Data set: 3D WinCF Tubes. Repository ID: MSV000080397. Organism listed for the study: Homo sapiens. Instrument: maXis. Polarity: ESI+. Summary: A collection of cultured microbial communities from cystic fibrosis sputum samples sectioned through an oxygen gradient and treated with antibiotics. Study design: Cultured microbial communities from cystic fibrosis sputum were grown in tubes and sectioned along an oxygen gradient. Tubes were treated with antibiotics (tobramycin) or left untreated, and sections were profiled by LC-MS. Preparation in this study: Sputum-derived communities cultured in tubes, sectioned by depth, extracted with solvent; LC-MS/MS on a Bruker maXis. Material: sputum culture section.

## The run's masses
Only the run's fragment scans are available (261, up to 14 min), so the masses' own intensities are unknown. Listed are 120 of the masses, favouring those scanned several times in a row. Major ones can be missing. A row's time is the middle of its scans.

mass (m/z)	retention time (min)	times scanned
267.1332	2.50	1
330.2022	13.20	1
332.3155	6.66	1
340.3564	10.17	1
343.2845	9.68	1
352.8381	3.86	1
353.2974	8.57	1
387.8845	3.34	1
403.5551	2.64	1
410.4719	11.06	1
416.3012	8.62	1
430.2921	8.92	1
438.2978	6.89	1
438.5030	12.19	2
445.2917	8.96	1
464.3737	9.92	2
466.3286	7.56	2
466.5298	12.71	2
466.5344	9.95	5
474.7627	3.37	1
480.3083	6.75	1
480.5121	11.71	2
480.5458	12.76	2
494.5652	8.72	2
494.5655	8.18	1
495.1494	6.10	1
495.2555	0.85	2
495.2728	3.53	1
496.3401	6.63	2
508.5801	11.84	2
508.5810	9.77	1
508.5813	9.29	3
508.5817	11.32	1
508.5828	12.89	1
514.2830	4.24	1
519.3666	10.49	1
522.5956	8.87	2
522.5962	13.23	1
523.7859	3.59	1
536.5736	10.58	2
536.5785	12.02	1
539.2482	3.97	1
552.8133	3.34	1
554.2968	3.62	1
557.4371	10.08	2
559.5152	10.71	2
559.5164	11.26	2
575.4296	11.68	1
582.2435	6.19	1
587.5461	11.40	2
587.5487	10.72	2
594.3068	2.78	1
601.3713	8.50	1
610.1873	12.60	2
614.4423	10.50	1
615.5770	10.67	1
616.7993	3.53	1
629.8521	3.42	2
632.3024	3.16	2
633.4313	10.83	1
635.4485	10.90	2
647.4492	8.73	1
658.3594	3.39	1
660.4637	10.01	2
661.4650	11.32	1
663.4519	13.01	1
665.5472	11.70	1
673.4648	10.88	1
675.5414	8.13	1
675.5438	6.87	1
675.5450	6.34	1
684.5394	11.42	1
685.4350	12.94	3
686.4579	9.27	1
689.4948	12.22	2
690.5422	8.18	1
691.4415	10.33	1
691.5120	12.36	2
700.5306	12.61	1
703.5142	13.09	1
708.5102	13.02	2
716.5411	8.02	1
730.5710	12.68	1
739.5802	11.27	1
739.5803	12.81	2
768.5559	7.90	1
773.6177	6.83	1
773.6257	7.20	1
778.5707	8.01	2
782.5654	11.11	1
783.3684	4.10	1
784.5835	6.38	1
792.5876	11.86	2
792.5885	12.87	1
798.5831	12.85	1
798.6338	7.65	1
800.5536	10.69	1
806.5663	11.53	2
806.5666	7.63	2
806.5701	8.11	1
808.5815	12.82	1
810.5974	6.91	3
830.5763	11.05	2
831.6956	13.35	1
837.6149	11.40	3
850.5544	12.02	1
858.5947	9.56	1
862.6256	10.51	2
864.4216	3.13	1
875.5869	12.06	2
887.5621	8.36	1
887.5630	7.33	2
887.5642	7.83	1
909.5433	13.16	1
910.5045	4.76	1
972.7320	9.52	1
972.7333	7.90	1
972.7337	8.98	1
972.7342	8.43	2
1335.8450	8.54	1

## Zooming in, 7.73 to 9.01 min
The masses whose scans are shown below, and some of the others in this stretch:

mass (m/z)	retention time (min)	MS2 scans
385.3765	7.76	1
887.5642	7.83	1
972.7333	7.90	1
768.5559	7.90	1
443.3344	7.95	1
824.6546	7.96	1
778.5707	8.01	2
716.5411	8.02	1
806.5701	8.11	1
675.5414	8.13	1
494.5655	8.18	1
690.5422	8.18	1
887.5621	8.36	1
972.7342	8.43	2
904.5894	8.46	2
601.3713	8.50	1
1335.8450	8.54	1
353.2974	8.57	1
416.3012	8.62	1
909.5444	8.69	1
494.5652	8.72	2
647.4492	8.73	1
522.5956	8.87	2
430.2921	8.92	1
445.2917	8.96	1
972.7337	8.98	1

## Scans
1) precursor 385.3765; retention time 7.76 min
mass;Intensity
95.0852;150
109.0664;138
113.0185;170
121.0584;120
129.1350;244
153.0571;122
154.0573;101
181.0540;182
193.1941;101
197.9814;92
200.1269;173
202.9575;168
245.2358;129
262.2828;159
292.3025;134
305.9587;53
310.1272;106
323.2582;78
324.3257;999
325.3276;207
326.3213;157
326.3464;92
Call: Ion formula probably C23H49N2O2+. This scan alone may not settle the call.

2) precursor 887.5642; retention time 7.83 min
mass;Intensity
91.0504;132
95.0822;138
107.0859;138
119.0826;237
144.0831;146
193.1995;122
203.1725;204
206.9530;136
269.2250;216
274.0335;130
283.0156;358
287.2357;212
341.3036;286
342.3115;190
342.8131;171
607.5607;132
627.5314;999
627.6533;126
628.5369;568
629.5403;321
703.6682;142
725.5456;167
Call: Likely the lipid PI 38:4 (C47H83O13P, [M+H]+). Confidence 0.74.
Peak assignments: 107.0859 C8H11+; 269.2250 C20H29+; 283.0156 C15H8O4P+; 287.2357 C20H31O+; 341.3036 C21H41O3+; 627.5314 C41H71O4+; 725.5456 C42H78O7P+

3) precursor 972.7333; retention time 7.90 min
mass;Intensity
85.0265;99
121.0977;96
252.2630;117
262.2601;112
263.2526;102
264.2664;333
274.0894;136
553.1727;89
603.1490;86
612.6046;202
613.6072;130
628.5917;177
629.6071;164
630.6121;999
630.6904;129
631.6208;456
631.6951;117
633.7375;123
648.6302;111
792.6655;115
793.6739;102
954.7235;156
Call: Ion C54H102NO13+, likely [M+H]+ of C54H101NO13; structure open. Confidence 0.96. Class: Sphingolipids.
Peak assignments: 264.2664 C18H34N+; 274.0894 C11H16NO7+; 612.6046 C42H78NO+; 613.6072 C39H81O4+; 629.6071 C39H81O5+; 630.6121 C42H80NO2+; 630.6904 C44H88N+; 648.6302 C42H82NO3+; 792.6655 C48H90NO7+; 954.7235 C54H100NO12+ (loss of H2O)

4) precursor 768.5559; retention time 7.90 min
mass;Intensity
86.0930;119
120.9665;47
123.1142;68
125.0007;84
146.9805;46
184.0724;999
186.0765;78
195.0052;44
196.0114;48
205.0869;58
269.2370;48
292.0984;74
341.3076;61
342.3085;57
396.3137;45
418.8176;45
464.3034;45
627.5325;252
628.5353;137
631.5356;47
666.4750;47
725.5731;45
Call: Composition C43H79NO8P+; not identified further. Confidence 0.95. Class: Glycerophospholipids.
Peak assignments: 125.0007 C2H6O4P+; 195.0052 C5H8O6P+; 205.0869 C12H13O3+; 292.0984 C18H14NO3+; 627.5325 C41H71O4+; 628.5353 C37H75NO4P+

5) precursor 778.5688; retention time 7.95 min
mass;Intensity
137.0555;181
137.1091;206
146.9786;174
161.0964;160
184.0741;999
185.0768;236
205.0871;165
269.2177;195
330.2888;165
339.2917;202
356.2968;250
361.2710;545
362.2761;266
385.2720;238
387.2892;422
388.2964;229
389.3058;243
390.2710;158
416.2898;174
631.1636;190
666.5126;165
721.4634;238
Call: Ion formula probably C45H81NO7P+.
Peak assignments: 161.0964 C11H13O+; 361.2710 C23H37O3+; 387.2892 C25H39O3+; 389.3058 C25H41O3+

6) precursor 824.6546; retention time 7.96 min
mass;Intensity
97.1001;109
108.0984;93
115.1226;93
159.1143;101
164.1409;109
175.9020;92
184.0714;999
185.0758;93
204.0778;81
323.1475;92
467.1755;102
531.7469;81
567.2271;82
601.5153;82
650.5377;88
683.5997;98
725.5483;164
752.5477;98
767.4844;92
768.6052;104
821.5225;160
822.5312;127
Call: ether phosphatidylcholine; PC O-40:4; C48H90NO7P; [M+H]+.
Peak assignments: 97.1001 C7H13+; 204.0778 C8H15NO3P+; 601.5153 C39H69O4+; 683.5997 C45H79O4+; 725.5483 C42H78O7P+ (loss of C6H13N)

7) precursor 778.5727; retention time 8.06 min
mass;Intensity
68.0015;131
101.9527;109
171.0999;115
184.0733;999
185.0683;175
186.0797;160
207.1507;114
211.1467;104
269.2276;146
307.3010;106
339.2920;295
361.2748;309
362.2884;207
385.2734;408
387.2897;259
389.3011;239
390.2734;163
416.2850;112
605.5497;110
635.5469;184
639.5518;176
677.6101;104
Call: Ion formula probably C45H81NO7P+.
Peak assignments: 171.0999 C9H15O3+; 269.2276 C20H29+; 307.3010 C21H39O+; 387.2897 C25H39O3+; 389.3011 C25H41O3+; 390.2734 C20H41NO4P+; 605.5497 C39H73O4+; 635.5469 C40H76O3P+

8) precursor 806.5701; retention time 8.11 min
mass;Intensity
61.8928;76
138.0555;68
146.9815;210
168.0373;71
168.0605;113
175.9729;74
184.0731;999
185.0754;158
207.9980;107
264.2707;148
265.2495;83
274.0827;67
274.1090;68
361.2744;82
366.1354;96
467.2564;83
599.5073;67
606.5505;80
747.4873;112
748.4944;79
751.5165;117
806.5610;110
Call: Likely the lipid PC 38:6 (C46H80NO8P, [M+H]+). Confidence 0.74.
Peak assignments: 138.0555 C7H8NO2+; 175.9729 C4H3NO5P+; 207.9980 C5H7NO6P+; 265.2495 C18H33O+; 274.0827 C11H17NO5P+; 361.2744 C23H37O3+; 467.2564 C25H40O6P+; 747.4873 C43H72O8P+ (loss of C3H9N); 748.4944 C42H71NO8P+ (loss of C4H10); 806.5610 precursor

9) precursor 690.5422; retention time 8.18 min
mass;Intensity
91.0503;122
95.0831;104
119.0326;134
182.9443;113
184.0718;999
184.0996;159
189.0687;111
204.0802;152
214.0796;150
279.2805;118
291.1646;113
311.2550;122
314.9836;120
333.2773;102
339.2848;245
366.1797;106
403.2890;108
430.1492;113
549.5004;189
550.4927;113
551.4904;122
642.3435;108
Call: Lipid: PC O-30:1 (C38H76NO7P, [M+H]+). Sum composition; the individual chains are not resolved.
Peak assignments: 119.0326 C4H7O4+; 189.0687 C15H9+; 311.2550 C19H35O3+; 333.2773 C22H37O2+; 549.5004 C32H70O4P+; 550.4927 C31H69NO4P+

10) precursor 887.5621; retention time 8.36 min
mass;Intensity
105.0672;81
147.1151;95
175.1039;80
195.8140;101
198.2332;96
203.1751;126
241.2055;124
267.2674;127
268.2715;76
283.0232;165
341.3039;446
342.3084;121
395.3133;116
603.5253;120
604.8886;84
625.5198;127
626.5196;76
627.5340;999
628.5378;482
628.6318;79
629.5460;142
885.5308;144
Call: Ion C47H84O13P+, likely [M+H]+ of C47H83O13P; structure open. Confidence 0.74. Class: Glycerophospholipids.
Peak assignments: 147.1151 C11H15+; 267.2674 C18H35O+; 341.3039 C21H41O3+; 395.3133 C24H43O4+; 627.5340 C41H71O4+; 629.5460 C41H73O4+

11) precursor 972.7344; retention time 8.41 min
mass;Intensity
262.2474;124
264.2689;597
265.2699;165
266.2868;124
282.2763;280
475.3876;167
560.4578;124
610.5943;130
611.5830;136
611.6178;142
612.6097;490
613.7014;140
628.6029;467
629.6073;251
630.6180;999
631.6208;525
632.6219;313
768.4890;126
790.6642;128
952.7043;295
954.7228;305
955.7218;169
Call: Ion C54H102NO13+, likely [M+H]+ of C54H101NO13; structure open. Confidence 0.97. Class: Sphingolipids.
Peak assignments: 264.2689 C18H34N+; 282.2763 C18H36NO+; 475.3876 C34H51O+; 610.5943 C42H76NO+; 612.6097 C42H78NO+; 628.6029 C42H78NO2+; 629.6073 C39H81O5+; 630.6180 C42H80NO2+; 790.6642 C52H88NO4+; 954.7228 C54H100NO12+ (loss of H2O)

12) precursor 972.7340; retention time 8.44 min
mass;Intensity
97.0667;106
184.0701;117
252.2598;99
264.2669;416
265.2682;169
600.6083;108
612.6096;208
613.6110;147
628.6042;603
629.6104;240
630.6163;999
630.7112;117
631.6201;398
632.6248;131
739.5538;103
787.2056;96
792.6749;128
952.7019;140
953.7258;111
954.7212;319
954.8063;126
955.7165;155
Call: Ion C54H102NO13+, likely [M+H]+ of C54H101NO13; structure open. Confidence 0.92. Class: Sphingolipids.
Peak assignments: 264.2669 C18H34N+; 600.6083 C41H78NO+; 612.6096 C42H78NO+; 613.6110 C39H81O4+; 628.6042 C42H78NO2+; 630.6163 C42H80NO2+; 739.5538 C39H79O12+; 792.6749 C48H90NO7+; 954.7212 C54H100NO12+ (loss of H2O)

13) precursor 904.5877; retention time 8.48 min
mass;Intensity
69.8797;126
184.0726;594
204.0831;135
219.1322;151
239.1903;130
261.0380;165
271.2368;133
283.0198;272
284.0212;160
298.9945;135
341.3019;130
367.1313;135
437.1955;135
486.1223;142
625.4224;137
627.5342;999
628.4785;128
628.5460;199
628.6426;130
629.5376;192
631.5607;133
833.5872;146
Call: [M+NH4]+ of PI 38:4, C47H83O13P (rule-based lipid annotation).
Peak assignments: 283.0198 C8H12O9P+; 341.3019 C21H41O3+; 625.4224 C35H62O7P+; 627.5342 C41H71O4+; 628.4785 C35H66NO8+; 833.5872 C45H86O11P+ (loss of C2HNO2)

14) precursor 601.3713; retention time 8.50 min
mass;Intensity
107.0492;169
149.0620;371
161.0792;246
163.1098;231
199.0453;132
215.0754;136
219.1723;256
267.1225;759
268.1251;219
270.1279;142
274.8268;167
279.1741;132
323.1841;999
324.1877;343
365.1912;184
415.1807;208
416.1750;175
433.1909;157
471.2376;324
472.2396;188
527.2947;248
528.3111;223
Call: Ion C35H53O8+, likely [M+H]+ of C35H52O8; structure open. Confidence 0.73. Class: Benzene and substituted derivatives. This scan alone may not settle the call.
Peak assignments: 107.0492 C7H7O+; 161.0792 C7H13O4+; 163.1098 C11H15O+; 199.0453 C5H11O8+; 215.0754 C6H15O8+; 219.1723 C15H23O+; 267.1225 C14H19O5+; 279.1741 C20H23O+; 323.1841 C18H27O5+; 471.2376 C27H35O7+; 527.2947 C31H43O7+ (loss of C4H10O)

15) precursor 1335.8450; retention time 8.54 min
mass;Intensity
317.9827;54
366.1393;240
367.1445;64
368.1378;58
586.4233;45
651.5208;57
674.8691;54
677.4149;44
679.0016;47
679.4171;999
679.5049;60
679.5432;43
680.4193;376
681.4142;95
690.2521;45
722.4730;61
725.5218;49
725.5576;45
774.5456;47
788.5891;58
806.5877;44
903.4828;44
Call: Ion formula probably C78H120NaO16+. Another ion of the same compound would help confirm this. Much of the strong signal is not assigned to this ion.

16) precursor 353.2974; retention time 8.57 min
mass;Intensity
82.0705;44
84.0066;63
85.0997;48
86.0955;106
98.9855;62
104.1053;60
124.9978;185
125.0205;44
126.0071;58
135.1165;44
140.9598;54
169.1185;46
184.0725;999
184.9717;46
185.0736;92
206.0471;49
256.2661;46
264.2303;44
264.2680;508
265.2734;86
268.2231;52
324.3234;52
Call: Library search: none. No formula scored well. By mass alone: 104.1053 C5H14NO+, 86.0955 C5H12N+, 84.0066 C3H2NO2+.

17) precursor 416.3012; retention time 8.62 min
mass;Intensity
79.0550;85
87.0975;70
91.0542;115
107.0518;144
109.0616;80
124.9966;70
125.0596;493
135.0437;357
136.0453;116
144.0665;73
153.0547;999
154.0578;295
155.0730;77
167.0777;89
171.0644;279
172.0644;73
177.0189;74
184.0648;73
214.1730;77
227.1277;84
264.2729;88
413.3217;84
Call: Ion formula probably C23H38N5O2+. This scan alone may not settle the call.

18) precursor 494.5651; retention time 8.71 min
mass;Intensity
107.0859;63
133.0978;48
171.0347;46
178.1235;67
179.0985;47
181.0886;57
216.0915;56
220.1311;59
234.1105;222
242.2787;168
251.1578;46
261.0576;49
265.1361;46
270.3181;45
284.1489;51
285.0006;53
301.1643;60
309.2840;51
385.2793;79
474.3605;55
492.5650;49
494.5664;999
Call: Ion formula probably C34H72N+. This scan alone may not settle the call.

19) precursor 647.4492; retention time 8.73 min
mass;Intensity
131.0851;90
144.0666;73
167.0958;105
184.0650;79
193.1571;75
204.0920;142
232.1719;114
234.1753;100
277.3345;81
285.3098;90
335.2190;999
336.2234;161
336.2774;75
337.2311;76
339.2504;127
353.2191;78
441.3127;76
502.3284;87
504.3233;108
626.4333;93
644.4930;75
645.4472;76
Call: Ion formula probably C36H64NaO8+. Confidence 0.55.
Peak assignments: 131.0851 C10H11+; 337.2311 C18H34NaO4+

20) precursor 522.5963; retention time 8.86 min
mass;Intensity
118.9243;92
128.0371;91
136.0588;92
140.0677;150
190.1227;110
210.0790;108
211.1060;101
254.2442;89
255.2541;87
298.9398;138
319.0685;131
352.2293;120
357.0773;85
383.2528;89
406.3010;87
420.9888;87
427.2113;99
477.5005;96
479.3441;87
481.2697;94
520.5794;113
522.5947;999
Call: Ion formula probably C36H76N+.

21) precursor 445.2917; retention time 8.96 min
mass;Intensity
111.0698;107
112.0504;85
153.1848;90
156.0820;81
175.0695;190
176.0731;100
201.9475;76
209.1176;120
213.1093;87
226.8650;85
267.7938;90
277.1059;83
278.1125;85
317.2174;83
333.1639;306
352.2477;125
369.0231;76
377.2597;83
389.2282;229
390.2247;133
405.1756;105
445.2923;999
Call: Ion formula probably C25H42NaO5+. Another ion of the same compound would help confirm this.

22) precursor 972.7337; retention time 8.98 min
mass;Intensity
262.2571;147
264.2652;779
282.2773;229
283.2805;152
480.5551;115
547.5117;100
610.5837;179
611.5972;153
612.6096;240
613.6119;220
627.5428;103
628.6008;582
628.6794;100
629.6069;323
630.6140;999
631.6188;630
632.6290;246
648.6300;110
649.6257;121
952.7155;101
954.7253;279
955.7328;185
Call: Ion C54H102NO13+, likely [M+H]+ of C54H101NO13; structure open. Confidence 0.94. Class: Sphingolipids.
Peak assignments: 282.2773 C18H36NO+; 611.5972 C39H79O4+; 612.6096 C42H78NO+; 613.6119 C39H81O4+; 628.6008 C42H78NO2+; 629.6069 C39H81O5+; 630.6140 C42H80NO2+; 632.6290 C42H82NO2+; 648.6300 C42H82NO3+; 954.7253 C54H100NO12+ (loss of H2O)

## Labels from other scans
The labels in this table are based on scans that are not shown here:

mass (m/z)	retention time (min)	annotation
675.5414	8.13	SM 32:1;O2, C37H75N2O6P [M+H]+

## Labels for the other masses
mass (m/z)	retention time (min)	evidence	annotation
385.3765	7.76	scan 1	tentatively C23H49N2O2+
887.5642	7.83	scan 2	likely PI 38:4, C47H83O13P [M+H]+
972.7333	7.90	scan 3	probably C54H101NO13 [M+H]+
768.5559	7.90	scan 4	C43H79NO8P+
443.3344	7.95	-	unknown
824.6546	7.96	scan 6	PC O-40:4, C48H90NO7P [M+H]+
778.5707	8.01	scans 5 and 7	tentatively C45H81NO7P+
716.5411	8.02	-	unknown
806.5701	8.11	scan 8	likely PC 38:6, C46H80NO8P [M+H]+
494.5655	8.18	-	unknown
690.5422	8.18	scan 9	PC O-30:1, C38H76NO7P [M+H]+
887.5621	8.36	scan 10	probably C47H83O13P [M+H]+
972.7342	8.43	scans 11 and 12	probably C54H101NO13 [M+H]+
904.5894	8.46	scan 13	PI 38:4, C47H83O13P [M+NH4]+
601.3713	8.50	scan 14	probably C35H52O8 [M+H]+
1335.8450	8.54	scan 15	tentatively C78H120NaO16+ (the spectrum may be mixed)
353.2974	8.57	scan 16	unknown
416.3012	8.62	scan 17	tentatively C23H38N5O2+
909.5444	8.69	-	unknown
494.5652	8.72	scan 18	tentatively C34H72N+
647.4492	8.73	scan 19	tentatively C36H64NaO8+
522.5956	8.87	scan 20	tentatively C36H76N+
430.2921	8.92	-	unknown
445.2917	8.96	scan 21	tentatively C25H42NaO5+
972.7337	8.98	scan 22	probably C54H101NO13 [M+H]+